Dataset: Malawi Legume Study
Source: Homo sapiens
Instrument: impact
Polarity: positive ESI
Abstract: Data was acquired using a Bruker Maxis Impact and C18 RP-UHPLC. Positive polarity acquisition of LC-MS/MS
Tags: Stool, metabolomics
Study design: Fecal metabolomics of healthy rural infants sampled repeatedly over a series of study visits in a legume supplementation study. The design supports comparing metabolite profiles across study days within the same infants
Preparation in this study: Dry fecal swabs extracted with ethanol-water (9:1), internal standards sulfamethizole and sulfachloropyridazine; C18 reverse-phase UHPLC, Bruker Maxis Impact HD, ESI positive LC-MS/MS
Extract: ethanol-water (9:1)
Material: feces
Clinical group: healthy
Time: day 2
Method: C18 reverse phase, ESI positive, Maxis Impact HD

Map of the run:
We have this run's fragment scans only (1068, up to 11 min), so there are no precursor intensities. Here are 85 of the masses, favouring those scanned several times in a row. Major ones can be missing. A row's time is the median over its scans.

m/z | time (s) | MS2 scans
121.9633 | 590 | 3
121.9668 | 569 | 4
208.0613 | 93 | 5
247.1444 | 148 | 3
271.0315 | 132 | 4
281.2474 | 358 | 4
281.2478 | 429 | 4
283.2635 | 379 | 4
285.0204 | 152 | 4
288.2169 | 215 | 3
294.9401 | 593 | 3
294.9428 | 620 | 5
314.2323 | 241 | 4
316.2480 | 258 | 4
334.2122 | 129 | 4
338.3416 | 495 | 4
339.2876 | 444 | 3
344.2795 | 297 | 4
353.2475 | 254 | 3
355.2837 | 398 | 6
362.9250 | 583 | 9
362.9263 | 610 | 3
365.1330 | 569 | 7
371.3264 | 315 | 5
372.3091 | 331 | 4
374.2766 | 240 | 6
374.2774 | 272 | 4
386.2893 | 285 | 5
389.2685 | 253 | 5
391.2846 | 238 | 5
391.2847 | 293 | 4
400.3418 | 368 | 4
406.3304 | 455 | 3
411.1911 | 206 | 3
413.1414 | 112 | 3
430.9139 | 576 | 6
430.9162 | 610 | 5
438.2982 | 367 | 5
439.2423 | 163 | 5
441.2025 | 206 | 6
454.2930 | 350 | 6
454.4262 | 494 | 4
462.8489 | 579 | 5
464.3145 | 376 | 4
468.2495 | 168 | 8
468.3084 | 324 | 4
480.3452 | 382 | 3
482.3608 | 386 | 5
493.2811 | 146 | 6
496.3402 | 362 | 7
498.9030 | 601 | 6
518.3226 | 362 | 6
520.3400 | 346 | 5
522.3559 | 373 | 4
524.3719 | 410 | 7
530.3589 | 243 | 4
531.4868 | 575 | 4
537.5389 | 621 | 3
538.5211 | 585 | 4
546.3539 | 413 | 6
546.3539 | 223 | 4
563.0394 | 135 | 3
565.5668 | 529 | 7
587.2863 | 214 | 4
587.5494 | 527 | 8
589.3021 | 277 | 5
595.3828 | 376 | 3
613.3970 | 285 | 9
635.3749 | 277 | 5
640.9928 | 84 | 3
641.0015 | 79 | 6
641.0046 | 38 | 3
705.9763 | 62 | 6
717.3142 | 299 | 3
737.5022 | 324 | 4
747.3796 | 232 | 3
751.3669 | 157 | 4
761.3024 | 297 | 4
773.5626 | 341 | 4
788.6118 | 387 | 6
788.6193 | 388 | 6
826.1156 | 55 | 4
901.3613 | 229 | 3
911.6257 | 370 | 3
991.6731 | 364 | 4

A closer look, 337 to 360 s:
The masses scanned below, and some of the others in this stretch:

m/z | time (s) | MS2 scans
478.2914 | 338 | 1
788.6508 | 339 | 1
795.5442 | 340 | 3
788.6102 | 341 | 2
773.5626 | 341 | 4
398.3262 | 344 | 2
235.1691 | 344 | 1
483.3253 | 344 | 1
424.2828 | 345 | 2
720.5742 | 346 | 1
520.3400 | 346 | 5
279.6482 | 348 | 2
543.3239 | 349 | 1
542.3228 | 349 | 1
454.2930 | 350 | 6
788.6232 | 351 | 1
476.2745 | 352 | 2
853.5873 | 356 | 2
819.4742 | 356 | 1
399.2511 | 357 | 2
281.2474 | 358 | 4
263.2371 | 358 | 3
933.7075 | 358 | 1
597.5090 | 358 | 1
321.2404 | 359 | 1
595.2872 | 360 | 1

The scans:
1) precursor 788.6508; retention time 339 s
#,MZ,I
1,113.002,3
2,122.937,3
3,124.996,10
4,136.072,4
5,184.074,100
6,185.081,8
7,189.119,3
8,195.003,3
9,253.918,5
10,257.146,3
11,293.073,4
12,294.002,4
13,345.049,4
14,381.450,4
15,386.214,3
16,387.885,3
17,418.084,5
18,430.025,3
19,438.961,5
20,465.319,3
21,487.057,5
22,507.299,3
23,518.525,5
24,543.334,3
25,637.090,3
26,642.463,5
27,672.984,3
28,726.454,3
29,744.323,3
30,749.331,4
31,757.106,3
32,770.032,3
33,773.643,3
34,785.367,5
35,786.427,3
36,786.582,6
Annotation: Level 3: PC O-37:1 | C45H90NO7P | [M+H]+. Only the total of carbons and double bonds is known.
Annotated peaks:
- 184.074 C5H15NO4P+
- 185.081 C9H13O4+

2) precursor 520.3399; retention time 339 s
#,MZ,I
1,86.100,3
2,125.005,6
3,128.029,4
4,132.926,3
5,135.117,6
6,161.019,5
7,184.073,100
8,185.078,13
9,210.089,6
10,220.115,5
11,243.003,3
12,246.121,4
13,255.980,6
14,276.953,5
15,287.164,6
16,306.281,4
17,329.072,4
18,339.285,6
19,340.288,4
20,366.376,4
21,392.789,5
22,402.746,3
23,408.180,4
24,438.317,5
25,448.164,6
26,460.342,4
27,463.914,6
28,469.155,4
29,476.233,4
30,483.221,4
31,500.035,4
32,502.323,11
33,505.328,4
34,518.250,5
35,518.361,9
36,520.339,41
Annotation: A weak lead: LPC 18:2, C26H50NO7P, [M+H]+. Confidence 0.58.
Annotated peaks:
- 135.117 C10H15+
- 184.073 C5H15NO4P+
- 210.089 C7H17NO4P+
- 306.281 C20H36NO+
- 520.339 C26H51NO7P+ (precursor)

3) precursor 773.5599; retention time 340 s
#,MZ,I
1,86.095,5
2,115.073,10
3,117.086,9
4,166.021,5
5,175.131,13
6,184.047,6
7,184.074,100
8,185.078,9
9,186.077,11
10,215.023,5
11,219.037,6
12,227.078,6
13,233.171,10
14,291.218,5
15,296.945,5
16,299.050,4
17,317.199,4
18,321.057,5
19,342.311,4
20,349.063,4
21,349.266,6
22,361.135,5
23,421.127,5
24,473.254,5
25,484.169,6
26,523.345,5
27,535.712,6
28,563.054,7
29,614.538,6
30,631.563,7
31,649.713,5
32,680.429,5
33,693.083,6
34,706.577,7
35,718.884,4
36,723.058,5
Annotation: A weak lead: SM 40:8;O2, C45H77N2O6P, [M+H]+. Confidence 0.58.
Annotated peaks:
- 184.074 C5H15NO4P+
- 317.199 C15H30N2O3P+

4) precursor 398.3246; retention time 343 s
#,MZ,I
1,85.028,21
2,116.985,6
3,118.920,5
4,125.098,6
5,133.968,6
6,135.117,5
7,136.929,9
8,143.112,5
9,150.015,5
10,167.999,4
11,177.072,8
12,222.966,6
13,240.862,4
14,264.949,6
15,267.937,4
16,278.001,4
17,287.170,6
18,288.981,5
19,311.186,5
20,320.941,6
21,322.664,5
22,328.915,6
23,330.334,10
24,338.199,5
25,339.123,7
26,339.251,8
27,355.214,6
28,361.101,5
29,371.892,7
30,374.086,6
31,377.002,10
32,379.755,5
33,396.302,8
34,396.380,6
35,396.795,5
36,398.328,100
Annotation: Best ion formula, uncertain: C23H44NO4+. This scan alone may not settle the call.

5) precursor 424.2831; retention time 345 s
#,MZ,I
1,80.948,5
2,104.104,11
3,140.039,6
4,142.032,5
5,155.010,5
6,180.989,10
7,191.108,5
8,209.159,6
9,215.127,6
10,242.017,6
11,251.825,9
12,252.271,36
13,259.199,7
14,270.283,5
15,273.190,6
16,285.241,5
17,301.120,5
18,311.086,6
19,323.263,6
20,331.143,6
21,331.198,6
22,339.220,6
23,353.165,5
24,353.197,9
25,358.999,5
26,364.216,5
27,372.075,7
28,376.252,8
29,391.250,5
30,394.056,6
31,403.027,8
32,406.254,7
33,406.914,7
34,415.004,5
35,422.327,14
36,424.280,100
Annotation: Best ion formula, uncertain: C20H43NO6P+. This scan alone may not settle the call.

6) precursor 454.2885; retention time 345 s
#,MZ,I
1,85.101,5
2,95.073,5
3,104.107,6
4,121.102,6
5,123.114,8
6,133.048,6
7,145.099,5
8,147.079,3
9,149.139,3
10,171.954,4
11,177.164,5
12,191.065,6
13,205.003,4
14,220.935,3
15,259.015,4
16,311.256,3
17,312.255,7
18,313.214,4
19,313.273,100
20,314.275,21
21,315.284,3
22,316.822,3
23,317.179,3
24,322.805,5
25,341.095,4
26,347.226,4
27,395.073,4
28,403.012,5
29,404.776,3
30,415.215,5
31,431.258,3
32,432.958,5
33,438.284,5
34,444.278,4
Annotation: Fragments with one fitting formula: 121.102 C9H13+, 104.107 C5H14NO+, 85.101 C6H13+.

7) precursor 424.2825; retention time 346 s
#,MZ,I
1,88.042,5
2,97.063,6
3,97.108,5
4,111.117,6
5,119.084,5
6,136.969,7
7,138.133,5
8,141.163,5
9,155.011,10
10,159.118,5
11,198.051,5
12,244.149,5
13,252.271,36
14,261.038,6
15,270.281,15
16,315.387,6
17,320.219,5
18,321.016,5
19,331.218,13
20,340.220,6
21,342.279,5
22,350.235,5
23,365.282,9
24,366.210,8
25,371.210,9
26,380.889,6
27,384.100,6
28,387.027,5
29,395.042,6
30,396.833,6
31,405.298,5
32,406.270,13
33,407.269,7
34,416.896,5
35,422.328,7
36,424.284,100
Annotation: Best ion formula, uncertain: C20H43NO6P+. This scan alone may not settle the call.

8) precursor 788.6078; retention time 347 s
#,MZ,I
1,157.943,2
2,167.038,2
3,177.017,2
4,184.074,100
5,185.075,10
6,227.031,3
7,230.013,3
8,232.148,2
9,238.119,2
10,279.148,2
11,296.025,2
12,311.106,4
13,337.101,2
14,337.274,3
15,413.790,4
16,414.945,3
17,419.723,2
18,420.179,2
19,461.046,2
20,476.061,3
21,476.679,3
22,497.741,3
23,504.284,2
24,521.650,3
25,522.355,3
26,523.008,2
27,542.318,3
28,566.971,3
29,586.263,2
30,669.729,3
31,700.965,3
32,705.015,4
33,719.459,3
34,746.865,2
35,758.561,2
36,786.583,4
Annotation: Best ion formula, uncertain: C44H85NO8P+. The selected precursor is its M+2 isotope peak. Confidence 0.74.

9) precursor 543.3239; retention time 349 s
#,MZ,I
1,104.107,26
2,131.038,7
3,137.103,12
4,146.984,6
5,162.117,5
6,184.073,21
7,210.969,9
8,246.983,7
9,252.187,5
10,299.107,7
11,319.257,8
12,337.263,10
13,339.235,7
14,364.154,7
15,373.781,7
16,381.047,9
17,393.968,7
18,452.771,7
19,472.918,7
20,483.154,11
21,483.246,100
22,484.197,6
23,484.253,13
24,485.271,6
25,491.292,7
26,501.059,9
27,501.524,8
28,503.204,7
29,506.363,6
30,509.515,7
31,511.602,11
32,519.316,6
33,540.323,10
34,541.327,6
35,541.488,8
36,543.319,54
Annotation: Best ion formula, uncertain: C26H50NNaO7P+. The selected precursor is its M+1 isotope peak. Confidence 0.61.

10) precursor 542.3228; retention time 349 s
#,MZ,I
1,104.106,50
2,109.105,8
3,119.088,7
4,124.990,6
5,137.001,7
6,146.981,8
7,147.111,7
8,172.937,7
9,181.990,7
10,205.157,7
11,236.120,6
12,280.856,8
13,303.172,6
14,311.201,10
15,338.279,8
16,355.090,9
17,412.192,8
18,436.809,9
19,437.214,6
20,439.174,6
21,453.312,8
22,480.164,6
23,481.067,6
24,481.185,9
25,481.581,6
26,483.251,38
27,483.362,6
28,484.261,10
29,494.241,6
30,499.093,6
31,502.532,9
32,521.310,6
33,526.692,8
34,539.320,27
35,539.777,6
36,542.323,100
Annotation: Elutes with scan 2, and together they fit one molecule, C26H50NO7P, as [M+H]+ there and [M+Na]+ here. That would make the ion C26H50NNaO7P+.

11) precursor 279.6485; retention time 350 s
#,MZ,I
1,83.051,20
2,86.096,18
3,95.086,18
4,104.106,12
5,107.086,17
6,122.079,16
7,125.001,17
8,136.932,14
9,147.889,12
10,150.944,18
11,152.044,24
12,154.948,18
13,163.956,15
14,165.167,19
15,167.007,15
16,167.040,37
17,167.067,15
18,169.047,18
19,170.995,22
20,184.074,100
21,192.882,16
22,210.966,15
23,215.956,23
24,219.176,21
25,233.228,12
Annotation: No annotation.

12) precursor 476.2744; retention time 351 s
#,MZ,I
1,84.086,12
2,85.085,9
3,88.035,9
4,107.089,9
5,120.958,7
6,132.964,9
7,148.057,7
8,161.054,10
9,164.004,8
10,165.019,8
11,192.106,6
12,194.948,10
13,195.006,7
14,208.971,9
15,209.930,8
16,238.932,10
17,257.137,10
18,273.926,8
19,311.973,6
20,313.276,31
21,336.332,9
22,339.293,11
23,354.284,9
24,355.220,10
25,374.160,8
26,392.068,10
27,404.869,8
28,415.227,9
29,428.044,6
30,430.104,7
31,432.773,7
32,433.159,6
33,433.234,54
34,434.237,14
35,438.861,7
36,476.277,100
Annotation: A weak lead: LPE 16:0, C21H44NO7P, [M+Na]+.

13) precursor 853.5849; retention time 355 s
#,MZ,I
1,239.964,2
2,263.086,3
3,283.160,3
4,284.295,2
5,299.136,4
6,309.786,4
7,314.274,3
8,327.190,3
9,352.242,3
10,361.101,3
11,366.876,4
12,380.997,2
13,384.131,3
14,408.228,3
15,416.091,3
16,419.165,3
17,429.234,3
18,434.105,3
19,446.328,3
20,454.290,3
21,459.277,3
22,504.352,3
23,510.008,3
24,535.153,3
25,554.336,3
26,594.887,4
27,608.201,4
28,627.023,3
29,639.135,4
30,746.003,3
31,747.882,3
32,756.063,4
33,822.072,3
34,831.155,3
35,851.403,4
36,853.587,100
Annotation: Composition C42H86NaO15+; not identified further. This ion alone may not settle the call.

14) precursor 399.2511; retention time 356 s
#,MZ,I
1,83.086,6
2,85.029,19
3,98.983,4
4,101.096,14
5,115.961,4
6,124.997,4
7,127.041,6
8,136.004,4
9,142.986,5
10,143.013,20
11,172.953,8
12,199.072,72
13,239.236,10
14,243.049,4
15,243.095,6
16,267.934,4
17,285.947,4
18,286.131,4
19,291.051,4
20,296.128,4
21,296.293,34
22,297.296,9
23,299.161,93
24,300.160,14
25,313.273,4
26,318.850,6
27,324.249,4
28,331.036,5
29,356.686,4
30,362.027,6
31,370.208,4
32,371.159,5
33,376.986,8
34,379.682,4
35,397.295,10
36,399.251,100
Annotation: [M+H]+ of C18H39O7P; probably Tri(butoxyethyl)phosphate, CCCCOCCOP(=O)(OCCOCCCC)OCCOCCCC or a near isomer. Confidence 0.88. Class: Organic phosphoric acids and derivatives.
Possible structures for C18H39O7P [M+H]+ (probability):
- 54% Tri(butoxyethyl)phosphate, CCCCOCCOP(=O)(OCCOCCCC)OCCOCCCC
- 17% tris[1-(2-methylpropoxy)ethyl] phosphate, CC(C)COC(C)OP(=O)(OC(C)OCC(C)C)OC(C)OCC(C)C
- 29% other
Annotated peaks:
- 83.086 C6H11+
- 85.029 C4H5O2+
- 101.096 C6H13O+
- 199.072 C6H16O5P+
- 239.236 C16H31O+
- 299.161 C12H28O6P+
- 399.251 C18H40O7P+ (precursor)

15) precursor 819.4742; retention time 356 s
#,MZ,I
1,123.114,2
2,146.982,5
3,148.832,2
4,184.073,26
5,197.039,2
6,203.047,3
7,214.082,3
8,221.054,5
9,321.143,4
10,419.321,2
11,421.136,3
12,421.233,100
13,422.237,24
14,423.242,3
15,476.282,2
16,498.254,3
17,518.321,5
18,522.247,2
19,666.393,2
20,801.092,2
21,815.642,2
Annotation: Appears at about the same time as scan 14, and the two masses fit one molecule, C18H39O7P, as [M+H]+ there and [2M+Na]+ here. That would make the ion C36H78NaO14P2+.
Annotated peaks:
- 221.054 C6H15NaO5P+
- 421.233 C18H39NaO7P+

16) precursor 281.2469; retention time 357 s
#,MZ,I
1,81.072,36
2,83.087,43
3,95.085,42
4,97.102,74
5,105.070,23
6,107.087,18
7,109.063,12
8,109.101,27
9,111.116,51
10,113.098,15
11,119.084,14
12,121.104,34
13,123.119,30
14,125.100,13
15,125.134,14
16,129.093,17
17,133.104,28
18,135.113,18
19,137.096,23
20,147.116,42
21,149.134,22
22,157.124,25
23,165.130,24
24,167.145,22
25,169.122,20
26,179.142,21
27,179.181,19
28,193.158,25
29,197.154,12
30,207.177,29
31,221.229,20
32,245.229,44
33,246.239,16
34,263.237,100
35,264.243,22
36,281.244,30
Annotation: Composition C18H33O2+; not identified further.

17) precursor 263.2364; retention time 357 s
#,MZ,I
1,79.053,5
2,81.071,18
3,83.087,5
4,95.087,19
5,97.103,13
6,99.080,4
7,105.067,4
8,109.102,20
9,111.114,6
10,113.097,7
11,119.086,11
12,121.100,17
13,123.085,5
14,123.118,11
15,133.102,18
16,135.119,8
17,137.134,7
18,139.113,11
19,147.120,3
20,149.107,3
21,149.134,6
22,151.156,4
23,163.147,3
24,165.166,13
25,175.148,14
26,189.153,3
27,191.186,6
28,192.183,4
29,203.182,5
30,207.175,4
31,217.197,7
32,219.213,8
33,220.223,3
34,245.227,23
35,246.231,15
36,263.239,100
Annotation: Composition C18H31O+; not identified further. This scan alone may not settle the call.

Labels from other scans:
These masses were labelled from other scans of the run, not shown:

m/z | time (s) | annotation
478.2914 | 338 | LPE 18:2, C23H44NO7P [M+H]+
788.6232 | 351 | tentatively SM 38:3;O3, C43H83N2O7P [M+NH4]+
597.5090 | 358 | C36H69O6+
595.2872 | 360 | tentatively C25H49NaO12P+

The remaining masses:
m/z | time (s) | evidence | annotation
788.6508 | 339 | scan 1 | PC O-37:1, C45H90NO7P [M+H]+
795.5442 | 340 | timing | probably [M+Na]+ of the molecule that gives 773.5626 (tentatively SM 40:8;O2)
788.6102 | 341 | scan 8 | perhaps an isotope peak of C44H85NO8P+
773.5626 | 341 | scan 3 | tentatively SM 40:8;O2, C45H77N2O6P [M+H]+
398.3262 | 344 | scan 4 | tentatively C23H44NO4+
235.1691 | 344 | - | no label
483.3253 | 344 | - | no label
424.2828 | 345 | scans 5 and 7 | tentatively C20H43NO6P+
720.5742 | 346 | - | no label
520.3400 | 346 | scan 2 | tentatively LPC 18:2, C26H50NO7P [M+H]+
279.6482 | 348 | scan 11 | no label
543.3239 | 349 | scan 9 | perhaps an isotope peak of C26H50NNaO7P+
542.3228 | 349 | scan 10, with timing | probably [M+Na]+ of the molecule that gives 520.3400 (tentatively LPC 18:2)
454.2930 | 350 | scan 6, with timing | probably [M+H]+ of the molecule that gives 476.2745 (tentatively LPE 16:0)
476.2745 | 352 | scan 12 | tentatively LPE 16:0, C21H44NO7P [M+Na]+
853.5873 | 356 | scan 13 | probably C42H86NaO15+
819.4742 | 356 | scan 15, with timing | probably [2M+Na]+ of the molecule that gives 399.2511 (likely Tri(butoxyethyl)phosphate or an isomer), usually a lab contaminant
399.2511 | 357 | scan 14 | likely Tri(butoxyethyl)phosphate or an isomer, C18H39O7P [M+H]+, usually a lab contaminant
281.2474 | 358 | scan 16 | probably C18H33O2+
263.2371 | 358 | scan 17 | probably C18H31O+
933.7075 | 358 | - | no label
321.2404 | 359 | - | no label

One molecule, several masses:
- At 341 s, 2 masses probably come from one molecule, tentatively SM 40:8;O2 (C45H77N2O6P): 773.5626 [M+H]+ and 795.5442 [M+Na]+.
- At 346 s, 2 masses probably come from one molecule, tentatively LPC 18:2 (C26H50NO7P): 520.3400 [M+H]+ and 542.3228 [M+Na]+.
- At 352 s, 2 masses probably come from one molecule, tentatively LPE 16:0 (C21H44NO7P): 476.2745 [M+Na]+ and 454.2930 [M+H]+.
- At 357 s, 2 masses probably come from one molecule, likely Tri(butoxyethyl)phosphate or an isomer (C18H39O7P), usually a lab contaminant: 399.2511 [M+H]+ and 819.4742 [2M+Na]+.